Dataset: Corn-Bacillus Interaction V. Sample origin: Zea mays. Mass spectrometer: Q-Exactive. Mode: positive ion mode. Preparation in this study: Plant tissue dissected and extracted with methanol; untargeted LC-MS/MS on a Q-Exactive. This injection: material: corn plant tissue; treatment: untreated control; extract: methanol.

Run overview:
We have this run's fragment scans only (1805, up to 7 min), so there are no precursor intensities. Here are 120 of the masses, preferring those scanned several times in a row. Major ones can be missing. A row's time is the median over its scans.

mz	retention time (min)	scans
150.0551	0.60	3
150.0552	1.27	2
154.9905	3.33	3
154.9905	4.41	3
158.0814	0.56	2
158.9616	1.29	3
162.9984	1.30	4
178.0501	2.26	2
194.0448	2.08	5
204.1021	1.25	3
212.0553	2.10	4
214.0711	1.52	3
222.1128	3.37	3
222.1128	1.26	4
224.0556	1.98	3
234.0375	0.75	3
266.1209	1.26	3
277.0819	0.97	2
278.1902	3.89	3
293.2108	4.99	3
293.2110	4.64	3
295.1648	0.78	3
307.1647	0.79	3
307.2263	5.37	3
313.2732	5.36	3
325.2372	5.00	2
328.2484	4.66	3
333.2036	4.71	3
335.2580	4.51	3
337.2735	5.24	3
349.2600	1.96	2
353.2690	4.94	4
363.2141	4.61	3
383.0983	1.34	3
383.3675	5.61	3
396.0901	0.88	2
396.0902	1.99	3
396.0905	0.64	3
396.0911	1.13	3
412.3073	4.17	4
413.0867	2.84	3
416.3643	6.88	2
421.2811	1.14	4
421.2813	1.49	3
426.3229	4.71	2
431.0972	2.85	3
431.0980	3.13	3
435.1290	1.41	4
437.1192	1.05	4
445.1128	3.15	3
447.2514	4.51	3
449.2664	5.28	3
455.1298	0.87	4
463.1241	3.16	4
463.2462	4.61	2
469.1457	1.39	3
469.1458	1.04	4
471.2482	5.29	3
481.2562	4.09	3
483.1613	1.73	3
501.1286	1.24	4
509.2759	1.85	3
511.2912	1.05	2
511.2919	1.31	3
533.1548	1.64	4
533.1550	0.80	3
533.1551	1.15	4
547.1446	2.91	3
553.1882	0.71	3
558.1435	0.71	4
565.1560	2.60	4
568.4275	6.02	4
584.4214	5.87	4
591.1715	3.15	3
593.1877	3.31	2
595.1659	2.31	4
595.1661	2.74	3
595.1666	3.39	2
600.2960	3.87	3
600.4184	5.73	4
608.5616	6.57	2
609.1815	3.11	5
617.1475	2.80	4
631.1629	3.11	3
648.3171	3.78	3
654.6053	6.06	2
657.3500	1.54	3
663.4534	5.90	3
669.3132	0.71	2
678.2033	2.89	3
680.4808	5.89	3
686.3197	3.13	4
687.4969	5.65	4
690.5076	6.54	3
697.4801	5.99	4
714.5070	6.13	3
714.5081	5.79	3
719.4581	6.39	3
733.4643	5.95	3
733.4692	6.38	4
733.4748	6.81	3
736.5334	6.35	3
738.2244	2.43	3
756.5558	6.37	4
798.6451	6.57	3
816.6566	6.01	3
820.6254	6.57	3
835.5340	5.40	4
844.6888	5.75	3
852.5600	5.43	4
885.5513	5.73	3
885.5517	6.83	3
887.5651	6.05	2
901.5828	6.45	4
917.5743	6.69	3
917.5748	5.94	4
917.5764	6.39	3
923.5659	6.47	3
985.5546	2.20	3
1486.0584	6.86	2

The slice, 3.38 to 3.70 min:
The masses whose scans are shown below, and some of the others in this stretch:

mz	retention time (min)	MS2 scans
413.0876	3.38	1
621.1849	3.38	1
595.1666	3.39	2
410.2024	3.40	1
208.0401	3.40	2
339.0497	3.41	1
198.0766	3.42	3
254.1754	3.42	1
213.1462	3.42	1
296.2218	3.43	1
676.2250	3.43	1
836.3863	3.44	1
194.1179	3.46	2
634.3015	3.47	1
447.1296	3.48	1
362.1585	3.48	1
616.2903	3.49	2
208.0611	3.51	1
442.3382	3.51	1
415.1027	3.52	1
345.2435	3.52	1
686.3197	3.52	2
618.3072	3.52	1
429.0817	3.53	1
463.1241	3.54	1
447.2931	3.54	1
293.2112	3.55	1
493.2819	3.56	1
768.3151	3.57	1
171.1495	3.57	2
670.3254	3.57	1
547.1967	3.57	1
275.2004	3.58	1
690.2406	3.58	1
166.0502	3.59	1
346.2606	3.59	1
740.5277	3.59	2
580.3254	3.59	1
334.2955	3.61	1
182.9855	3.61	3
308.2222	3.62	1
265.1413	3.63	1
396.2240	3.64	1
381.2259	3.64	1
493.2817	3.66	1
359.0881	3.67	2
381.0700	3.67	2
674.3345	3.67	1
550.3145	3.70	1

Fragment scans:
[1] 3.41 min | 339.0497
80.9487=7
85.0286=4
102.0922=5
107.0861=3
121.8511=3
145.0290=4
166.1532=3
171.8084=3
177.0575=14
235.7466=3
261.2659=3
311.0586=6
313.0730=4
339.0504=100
Tentative composition C18H11O7+. Possibly formed in the source.

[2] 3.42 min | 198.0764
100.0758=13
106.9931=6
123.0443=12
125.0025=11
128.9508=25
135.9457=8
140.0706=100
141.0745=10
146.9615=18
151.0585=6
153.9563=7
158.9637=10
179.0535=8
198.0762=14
Tentative composition C9H12NO4+. This spectrum alone may not be enough to confirm it.
Ranked candidates for C9H11NO4 [M+H]+: 2-hydroxy-N-(2-hydroxy-4-methoxyphenyl)acetamide, COc1ccc(NC(=O)CO)c(O)c1 (12%); other (88%)
Peak formulas, by exact mass: m/z 100.0758 C5H10NO+ loss of C4H2O3; m/z 123.0443 C7H7O2+ loss of C2H5NO2; m/z 140.0706 C7H10NO2+ loss of C2H2O2; m/z 198.0762 C9H12NO4+ (precursor)

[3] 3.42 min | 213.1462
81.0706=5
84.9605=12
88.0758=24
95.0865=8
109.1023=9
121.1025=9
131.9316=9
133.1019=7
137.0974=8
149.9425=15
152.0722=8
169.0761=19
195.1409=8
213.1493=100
No annotation.

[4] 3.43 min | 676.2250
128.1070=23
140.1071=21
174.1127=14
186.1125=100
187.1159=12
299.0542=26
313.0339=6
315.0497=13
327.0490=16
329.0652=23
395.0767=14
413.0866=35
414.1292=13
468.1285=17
Tentative composition C32H38NO15+.
Peak formulas, by exact mass: m/z 128.1070 C7H14NO+; m/z 140.1071 C8H14NO+; m/z 174.1127 C8H16NO3+; m/z 186.1125 C9H16NO3+; m/z 299.0542 C16H11O6+; m/z 313.0339 C16H9O7+; m/z 315.0497 C16H11O7+; m/z 327.0490 C17H11O7+; m/z 329.0652 C17H13O7+; m/z 395.0767 C21H15O8+; m/z 413.0866 C21H17O9+; m/z 414.1292 C22H22O8+•; m/z 468.1285 C24H22NO9+

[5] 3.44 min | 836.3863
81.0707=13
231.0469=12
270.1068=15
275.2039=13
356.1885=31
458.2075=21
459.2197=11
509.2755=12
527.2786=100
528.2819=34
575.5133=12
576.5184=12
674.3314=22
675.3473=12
Precursor loses C6H10O5 to 674.3314. Small ions: 81.0707 C6H9+.

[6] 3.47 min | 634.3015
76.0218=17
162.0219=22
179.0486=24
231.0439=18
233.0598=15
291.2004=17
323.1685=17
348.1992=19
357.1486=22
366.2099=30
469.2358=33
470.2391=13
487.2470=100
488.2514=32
C28H48N3O11S+; most likely C28H47N3O11S as [M+H]+. No structure assigned.
Ranked candidates for C28H47N3O11S [M+H]+: CCCCCC(O)C=CC1C(SCC(NC(=O)CCC(N)C(=O)O)C(=O)NCC(=O)O)CC(O)C1CC(O)CCC(=O)O (in silico) (15%); other (85%)
Peak formulas, by exact mass: m/z 76.0218 C2H6NS+; m/z 162.0219 C5H8NO3S+; m/z 291.2004 C15H31O3S+; m/z 348.1992 C20H30NO2S+; m/z 366.2099 C20H32NO3S+; m/z 487.2470 C23H39N2O7S+

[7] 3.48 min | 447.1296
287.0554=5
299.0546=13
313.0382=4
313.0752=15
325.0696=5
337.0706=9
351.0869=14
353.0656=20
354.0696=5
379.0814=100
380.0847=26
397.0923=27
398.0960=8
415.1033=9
C22H23O10+; most likely C22H22O10 as [M+H]+. No structure assigned.
Peak formulas, by exact mass: m/z 287.0554 C15H11O6+; m/z 299.0546 C16H11O6+; m/z 325.0696 C18H13O6+; m/z 337.0706 C19H13O6+; m/z 351.0869 C20H15O6+; m/z 353.0656 C19H13O7+; m/z 379.0814 C21H15O7+; m/z 397.0923 C21H17O8+; m/z 415.1033 C21H19O9+ loss of CH4O

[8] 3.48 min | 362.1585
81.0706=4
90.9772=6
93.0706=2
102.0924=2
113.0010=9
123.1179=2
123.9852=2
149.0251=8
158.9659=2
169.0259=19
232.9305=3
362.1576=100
Small ions: 93.0706 C7H9+, 81.0706 C6H9+.

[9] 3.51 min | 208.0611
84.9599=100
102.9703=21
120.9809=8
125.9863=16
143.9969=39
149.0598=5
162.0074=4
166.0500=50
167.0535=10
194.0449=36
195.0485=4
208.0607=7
Probably not a sample metabolite as such: calcium adduct ion, CaC4H14N3O4+.

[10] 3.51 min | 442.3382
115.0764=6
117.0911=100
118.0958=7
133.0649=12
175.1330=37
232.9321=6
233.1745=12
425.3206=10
Likely PPG (7), CC(O)COC(C)COC(C)COC(C)COC(C)COC(C)COC(C)CO (C21H44O8, [M+NH4]+). Likely class: Organooxygen compounds.
Ranked candidates for C21H44O8 [M+NH4]+: PPG (7), CC(O)COC(C)COC(C)COC(C)COC(C)COC(C)COC(C)CO (73%); CC(O)COCC(C)OCC(C)OCC(C)OCC(C)OCC(C)OCC(C)O (4%); other (23%)
Peak formulas, by exact mass: m/z 115.0764 C6H11O2+; m/z 117.0911 C6H13O2+; m/z 133.0649 C9H9O+; m/z 175.1330 C9H19O3+; m/z 233.1745 C12H25O4+

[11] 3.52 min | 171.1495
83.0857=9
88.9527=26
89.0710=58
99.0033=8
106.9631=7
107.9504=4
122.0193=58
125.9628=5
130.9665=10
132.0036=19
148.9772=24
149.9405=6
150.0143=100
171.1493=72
Tentative composition C9H19N2O+. This spectrum alone may not be enough to confirm it. Some main peaks are unassigned, so the spectrum may be mixed.

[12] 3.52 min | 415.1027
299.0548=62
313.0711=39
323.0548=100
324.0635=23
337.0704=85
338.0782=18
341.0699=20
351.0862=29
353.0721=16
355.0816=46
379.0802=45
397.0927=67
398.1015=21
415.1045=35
The ion is C21H19O9+.
Peak formulas, by exact mass: m/z 299.0548 C16H11O6+; m/z 313.0711 C17H13O6+; m/z 323.0548 C18H11O6+ loss of C3H8O3; m/z 324.0635 C18H12O6+•; m/z 337.0704 C19H13O6+ loss of C2H6O3; m/z 338.0782 C19H14O6+•; m/z 351.0862 C20H15O6+ loss of CH2O2 + H2O; m/z 355.0816 C19H15O7+ loss of C2H4O2; m/z 379.0802 C21H15O7+ loss of 2 H2O; m/z 397.0927 C21H17O8+ loss of H2O; m/z 398.1015 C21H18O8+•; m/z 415.1045 C21H19O9+ (precursor)

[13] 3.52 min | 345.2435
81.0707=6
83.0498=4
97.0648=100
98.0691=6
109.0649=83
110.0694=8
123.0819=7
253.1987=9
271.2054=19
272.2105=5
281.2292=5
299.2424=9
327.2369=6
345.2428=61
C22H33O3+; most likely C22H32O3 as [M+H]+. No structure assigned. A better scan would help confirm this.
Ranked candidates for C22H32O3 [M+H]+: 3-oxo-23,24-bisnor-4-cholenoate, CC(C(=O)O)C1CCC2C3CCC4=CC(=O)CCC4(C)C3CCC12C (23%); Testosterone propionate, CCC(=O)OC1CCC2C3CC=C4CC(=O)CCC4(C)C3CCC12C (8%); CC(O)(C=O)C1CCC2C3CCC4=CC(=O)CCC4(C)C3CCC21C (4%); other (65%)
Peak formulas, by exact mass: m/z 81.0707 C6H9+; m/z 97.0648 C6H9O+; m/z 109.0649 C7H9O+; m/z 271.2054 C19H27O+ loss of C3H6O2; m/z 345.2428 C22H33O3+ (precursor)

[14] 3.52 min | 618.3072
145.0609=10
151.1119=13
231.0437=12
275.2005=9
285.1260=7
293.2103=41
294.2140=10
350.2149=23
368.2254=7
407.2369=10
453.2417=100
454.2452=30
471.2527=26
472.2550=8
Tentative composition C28H48N3O10S+.
Ranked candidates for C28H47N3O10S [M+H]+: CCCCCC(O)C(C=CC(=O)CCCCCCCC(=O)O)SCC(NC(=O)CCC(N)C(=O)O)C(=O)NCC(=O)O (in silico) (13%); other (87%)
Peak formulas, by exact mass: m/z 145.0609 C5H9N2O3+; m/z 151.1119 C10H15O+; m/z 275.2005 C18H27O2+; m/z 293.2103 C18H29O3+; m/z 350.2149 C20H32NO2S+; m/z 368.2254 C20H34NO3S+; m/z 453.2417 C23H37N2O5S+; m/z 471.2527 C23H39N2O6S+

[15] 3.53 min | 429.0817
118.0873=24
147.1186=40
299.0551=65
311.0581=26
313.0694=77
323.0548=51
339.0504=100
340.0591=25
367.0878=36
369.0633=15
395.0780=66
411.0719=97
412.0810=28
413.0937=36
Precursor loses H2O to 411.0719. Candidate ion formulas, none certain: C19H17ClF3N2O4+ 0.27.

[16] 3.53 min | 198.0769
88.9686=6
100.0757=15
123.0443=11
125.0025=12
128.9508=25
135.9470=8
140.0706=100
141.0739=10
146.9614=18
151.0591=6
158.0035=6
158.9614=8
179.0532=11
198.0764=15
Tentative composition C9H12NO4+. This spectrum alone may not be enough to confirm it.
Ranked candidates for C9H11NO4 [M+H]+: 2-hydroxy-N-(2-hydroxy-4-methoxyphenyl)acetamide, COc1ccc(NC(=O)CO)c(O)c1 (11%); other (89%)
Peak formulas, by exact mass: m/z 100.0757 C5H10NO+ loss of C4H2O3; m/z 123.0443 C7H7O2+ loss of C2H5NO2; m/z 140.0706 C7H10NO2+ loss of C2H2O2; m/z 198.0764 C9H12NO4+ (precursor)

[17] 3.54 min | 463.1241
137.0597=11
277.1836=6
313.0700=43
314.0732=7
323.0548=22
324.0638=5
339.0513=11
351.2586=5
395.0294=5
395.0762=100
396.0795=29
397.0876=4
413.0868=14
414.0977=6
Tentative composition C22H23O11+. This spectrum alone may not be enough to confirm it.
Peak formulas, by exact mass: m/z 137.0597 C8H9O2+; m/z 313.0700 C17H13O6+; m/z 395.0762 C21H15O8+; m/z 413.0868 C21H17O9+

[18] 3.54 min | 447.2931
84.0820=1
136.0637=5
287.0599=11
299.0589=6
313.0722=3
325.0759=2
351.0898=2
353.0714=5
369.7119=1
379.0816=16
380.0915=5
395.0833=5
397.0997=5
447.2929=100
Appears at about the same time as scan 10, and together they fit one molecule, C21H44O8, as [M+NH4]+ there and [M+Na]+ here. The ion is then C21H44NaO8+.

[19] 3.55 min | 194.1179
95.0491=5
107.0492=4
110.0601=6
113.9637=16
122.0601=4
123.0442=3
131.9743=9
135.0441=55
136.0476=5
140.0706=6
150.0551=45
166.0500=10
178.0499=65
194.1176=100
C11H16NO2+; most likely C11H15NO2 as [M+H]+. No structure assigned.

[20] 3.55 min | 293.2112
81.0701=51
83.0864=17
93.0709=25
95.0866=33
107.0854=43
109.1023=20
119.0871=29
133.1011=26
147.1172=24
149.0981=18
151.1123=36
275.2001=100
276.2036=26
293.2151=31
The ion is C18H29O3+. A better scan would help confirm this.
Peak formulas, by exact mass: m/z 81.0701 C6H9+; m/z 83.0864 C6H11+; m/z 93.0709 C7H9+; m/z 95.0866 C7H11+; m/z 107.0854 C8H11+; m/z 133.1011 C10H13+; m/z 147.1172 C11H15+; m/z 151.1123 C10H15O+; m/z 275.2001 C18H27O2+ loss of H2O

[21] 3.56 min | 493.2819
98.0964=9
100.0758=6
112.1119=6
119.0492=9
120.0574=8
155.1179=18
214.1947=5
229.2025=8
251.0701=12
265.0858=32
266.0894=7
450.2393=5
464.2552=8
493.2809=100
Tentatively O=C1C2c3cc(ccc3OC2c2ccc(O)cc2)C2CC(O)=NCCCN1CCCCNCCCN2 or a related isomer (C28H36N4O4, [M+H]+). Likely class: 2-arylbenzofuran flavonoids.
Ranked candidates for C28H36N4O4 [M+H]+: O=C1C2c3cc(ccc3OC2c2ccc(O)cc2)C2CC(O)=NCCCN1CCCCNCCCN2 (35%); O=C1CC2NCCCNCCCCN(CCCN1)C(=O)C=Cc1ccc(O)c(c1)Oc1ccc2cc1 (12%); O=C1CC2NCCCNCCCCN(CCCN1)C(=O)C1c3c(cccc32)OC1c1ccc(O)cc1 (11%); O=C1CC2NCCCCNCCCN(CCCN1)C(=O)C1c3cc2ccc3OC1c1ccc(O)cc1 (6%); other (36%)
Peak formulas, by exact mass: m/z 98.0964 C6H12N+; m/z 100.0758 C5H10NO+; m/z 112.1119 C7H14N+; m/z 119.0492 C8H7O+; m/z 120.0574 C8H8O+•; m/z 155.1179 C8H15N2O+; m/z 229.2025 C11H25N4O+; m/z 251.0701 C16H11O3+; m/z 265.0858 C17H13O3+; m/z 450.2393 C26H32N3O4+ loss of C2H5N; m/z 464.2552 C27H34N3O4+ loss of CH3N; m/z 493.2809 C28H37N4O4+ (precursor)

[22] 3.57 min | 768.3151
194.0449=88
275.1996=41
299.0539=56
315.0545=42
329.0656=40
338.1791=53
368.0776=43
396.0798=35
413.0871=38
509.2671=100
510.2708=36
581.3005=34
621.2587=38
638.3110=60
No confident match or formula.

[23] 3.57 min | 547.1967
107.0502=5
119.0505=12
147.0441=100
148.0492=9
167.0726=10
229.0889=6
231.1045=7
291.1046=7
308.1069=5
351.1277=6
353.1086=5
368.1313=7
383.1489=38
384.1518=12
Tentative composition C31H31O9+. A better scan would help confirm this.
Peak formulas, by exact mass: m/z 147.0441 C9H7O2+; m/z 383.1489 C22H23O6+

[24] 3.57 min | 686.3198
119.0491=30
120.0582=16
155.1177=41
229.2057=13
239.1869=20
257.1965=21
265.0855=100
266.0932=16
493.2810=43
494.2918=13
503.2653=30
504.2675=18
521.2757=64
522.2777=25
Unassigned.

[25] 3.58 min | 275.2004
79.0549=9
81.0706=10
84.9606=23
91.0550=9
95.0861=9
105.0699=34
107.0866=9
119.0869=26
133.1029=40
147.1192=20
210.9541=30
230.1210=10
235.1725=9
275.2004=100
The ion is C18H27O2+.

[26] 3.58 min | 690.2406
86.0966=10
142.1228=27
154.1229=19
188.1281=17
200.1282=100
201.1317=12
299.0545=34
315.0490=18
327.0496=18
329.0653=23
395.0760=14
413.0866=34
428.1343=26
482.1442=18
Candidate ion formulas, none certain: C33H40NO15+ 0.54. Assuming C33H40NO15+: fragment formulas: 482.1442 C25H24NO9+, 428.1343 C22H22NO8+, 413.0866 C21H17O9+, 395.0760 C21H15O8+, 329.0653 C17H13O7+, 327.0496 C17H11O7+, 315.0490 C16H11O7+, 299.0545 C16H11O6+, 200.1282 C10H18NO3+, 188.1281 C9H18NO3+, 154.1229 C9H16NO+.

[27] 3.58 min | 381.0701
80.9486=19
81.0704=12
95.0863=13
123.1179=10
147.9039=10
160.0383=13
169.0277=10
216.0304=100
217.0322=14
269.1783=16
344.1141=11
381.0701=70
Small ions: 95.0863 C7H11+, 81.0704 C6H9+.

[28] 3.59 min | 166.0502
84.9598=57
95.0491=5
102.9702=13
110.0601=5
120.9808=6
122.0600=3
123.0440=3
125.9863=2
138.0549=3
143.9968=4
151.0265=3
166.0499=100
Probably not a sample metabolite as such: calcium adduct ion, CaC2H12N3O3+.

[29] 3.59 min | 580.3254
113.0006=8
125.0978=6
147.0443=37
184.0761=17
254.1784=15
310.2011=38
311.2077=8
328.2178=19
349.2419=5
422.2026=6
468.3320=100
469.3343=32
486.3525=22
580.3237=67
Candidate ion formulas, none certain: C27H51NO10P+ 0.46.

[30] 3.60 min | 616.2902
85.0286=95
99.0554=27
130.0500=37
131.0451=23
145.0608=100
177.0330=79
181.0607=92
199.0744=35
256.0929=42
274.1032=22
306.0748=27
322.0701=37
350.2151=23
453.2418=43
Small ions: 145.0608 C5H9N2O3+, 130.0500 C5H8NO3+, 99.0554 C4H7N2O+, 85.0286 C4H5O2+.

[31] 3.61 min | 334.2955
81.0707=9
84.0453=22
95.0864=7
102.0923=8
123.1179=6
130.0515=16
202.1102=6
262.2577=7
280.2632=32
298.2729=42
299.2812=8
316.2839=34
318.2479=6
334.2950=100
The ion is C18H40NO4+. A better scan would help confirm this.
Peak formulas, by exact mass: m/z 81.0707 C6H9+; m/z 84.0453 C4H6NO+; m/z 95.0864 C7H11+; m/z 102.0923 C5H12NO+; m/z 280.2632 C18H34NO+ loss of 3 H2O; m/z 298.2729 C18H36NO2+ loss of 2 H2O; m/z 316.2839 C18H38NO3+ loss of H2O; m/z 334.2950 C18H40NO4+ (precursor)

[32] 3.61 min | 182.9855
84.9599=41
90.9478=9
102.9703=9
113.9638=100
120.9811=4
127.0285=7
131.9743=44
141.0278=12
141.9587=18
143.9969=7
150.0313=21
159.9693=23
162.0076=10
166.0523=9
Reads as inorganic or metal-containing ion.

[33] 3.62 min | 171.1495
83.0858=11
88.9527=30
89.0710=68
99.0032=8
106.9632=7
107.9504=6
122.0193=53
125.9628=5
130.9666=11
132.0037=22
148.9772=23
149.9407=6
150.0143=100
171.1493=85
Tentative composition C9H19N2O+. This spectrum alone may not be enough to confirm it. Some main peaks are unassigned, so the spectrum may be mixed.

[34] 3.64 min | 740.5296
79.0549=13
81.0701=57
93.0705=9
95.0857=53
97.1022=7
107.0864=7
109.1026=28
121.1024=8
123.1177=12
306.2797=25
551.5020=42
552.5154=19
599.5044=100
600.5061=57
Small ions: 123.1177 C9H15+, 107.0864 C8H11+, 95.0857 C7H11+, 93.0705 C7H9+, 81.0701 C6H9+, 79.0549 C6H7+.

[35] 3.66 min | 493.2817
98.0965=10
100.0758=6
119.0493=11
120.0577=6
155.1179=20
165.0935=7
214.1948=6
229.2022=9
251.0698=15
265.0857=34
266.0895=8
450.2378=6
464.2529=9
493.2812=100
Tentatively O=C1C2c3cc(ccc3OC2c2ccc(O)cc2)C2CC(O)=NCCCN1CCCCNCCCN2 or a related isomer (C28H36N4O4, [M+H]+). Likely class: 2-arylbenzofuran flavonoids.
Ranked candidates for C28H36N4O4 [M+H]+: O=C1C2c3cc(ccc3OC2c2ccc(O)cc2)C2CC(O)=NCCCN1CCCCNCCCN2 (35%); O=C1CC2NCCCNCCCCN(CCCN1)C(=O)C=Cc1ccc(O)c(c1)Oc1ccc2cc1 (12%); O=C1CC2NCCCNCCCCN(CCCN1)C(=O)C1c3c(cccc32)OC1c1ccc(O)cc1 (11%); O=C1CC2NCCCCNCCCN(CCCN1)C(=O)C1c3cc2ccc3OC1c1ccc(O)cc1 (6%); other (36%)
Peak formulas, by exact mass: m/z 98.0965 C6H12N+; m/z 100.0758 C5H10NO+; m/z 119.0493 C8H7O+; m/z 120.0577 C8H8O+•; m/z 155.1179 C8H15N2O+; m/z 229.2022 C11H25N4O+; m/z 251.0698 C16H11O3+; m/z 265.0857 C17H13O3+; m/z 450.2378 C26H32N3O4+ loss of C2H5N; m/z 464.2529 C27H34N3O4+ loss of CH3N; m/z 493.2812 C28H37N4O4+ (precursor)

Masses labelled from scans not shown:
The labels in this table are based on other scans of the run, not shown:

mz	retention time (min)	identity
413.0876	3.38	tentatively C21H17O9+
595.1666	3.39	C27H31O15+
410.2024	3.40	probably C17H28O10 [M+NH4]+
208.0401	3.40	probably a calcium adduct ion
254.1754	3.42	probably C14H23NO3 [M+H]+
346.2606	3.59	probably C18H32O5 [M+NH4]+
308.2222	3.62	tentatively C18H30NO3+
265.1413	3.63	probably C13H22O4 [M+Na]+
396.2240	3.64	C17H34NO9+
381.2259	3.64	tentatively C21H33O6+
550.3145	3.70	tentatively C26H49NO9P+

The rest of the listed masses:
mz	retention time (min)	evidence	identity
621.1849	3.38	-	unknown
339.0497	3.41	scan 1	tentatively C18H11O7+
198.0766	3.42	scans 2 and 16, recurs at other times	tentatively C9H12NO4+ (perhaps background, or a peak's tail)
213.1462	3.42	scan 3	unknown
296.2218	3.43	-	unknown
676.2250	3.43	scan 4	tentatively C32H38NO15+
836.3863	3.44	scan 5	unknown
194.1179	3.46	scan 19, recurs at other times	probably C11H15NO2 [M+H]+ (perhaps background, or a peak's tail)
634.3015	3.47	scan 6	probably C28H47N3O11S [M+H]+
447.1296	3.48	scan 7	probably C22H22O10 [M+H]+
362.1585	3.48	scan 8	unknown
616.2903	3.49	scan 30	unknown
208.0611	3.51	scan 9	probably a calcium adduct ion
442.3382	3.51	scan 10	likely PPG (7), C21H44O8 [M+NH4]+, usually a lab contaminant
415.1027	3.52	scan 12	C21H19O9+
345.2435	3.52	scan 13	probably C22H32O3 [M+H]+
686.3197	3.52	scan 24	unknown
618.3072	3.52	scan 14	tentatively C28H48N3O10S+
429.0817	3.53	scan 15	unknown
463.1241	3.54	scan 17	tentatively C22H23O11+
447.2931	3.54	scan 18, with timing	probably [M+Na]+ of the molecule that gives 442.3382 (likely PPG (7)), usually a lab contaminant
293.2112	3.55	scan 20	probably C18H29O3+
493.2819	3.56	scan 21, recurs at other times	tentatively O=C1C2c3cc(ccc3OC2c2ccc(O)cc2)C2CC(O)=NCCCN1CCCCNCCCN2 or an isomer, C28H36N4O4 [M+H]+ (perhaps background, or a peak's tail)
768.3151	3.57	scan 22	unknown
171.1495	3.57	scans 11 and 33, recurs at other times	tentatively C9H19N2O+ (the spectrum may be mixed) (perhaps background, or a peak's tail)
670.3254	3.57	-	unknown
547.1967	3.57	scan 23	tentatively C31H31O9+
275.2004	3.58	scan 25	probably C18H27O2+
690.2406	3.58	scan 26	unknown
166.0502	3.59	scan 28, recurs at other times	probably a calcium adduct ion (perhaps background, or a peak's tail)
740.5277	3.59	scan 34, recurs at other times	unknown (perhaps background, or a peak's tail)
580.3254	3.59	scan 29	unknown
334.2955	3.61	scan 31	probably C18H40NO4+
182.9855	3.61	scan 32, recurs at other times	probably an inorganic or metal-containing ion (perhaps background, or a peak's tail)
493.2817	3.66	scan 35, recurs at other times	tentatively O=C1C2c3cc(ccc3OC2c2ccc(O)cc2)C2CC(O)=NCCCN1CCCCNCCCN2 or an isomer, C28H36N4O4 [M+H]+ (perhaps background, or a peak's tail)
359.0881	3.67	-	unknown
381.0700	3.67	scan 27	unknown
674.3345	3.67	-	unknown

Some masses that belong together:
- At 3.51 min, 2 masses probably come from one molecule, likely PPG (7) (C21H44O8), usually a lab contaminant: 442.3382 [M+NH4]+ and 447.2931 [M+Na]+.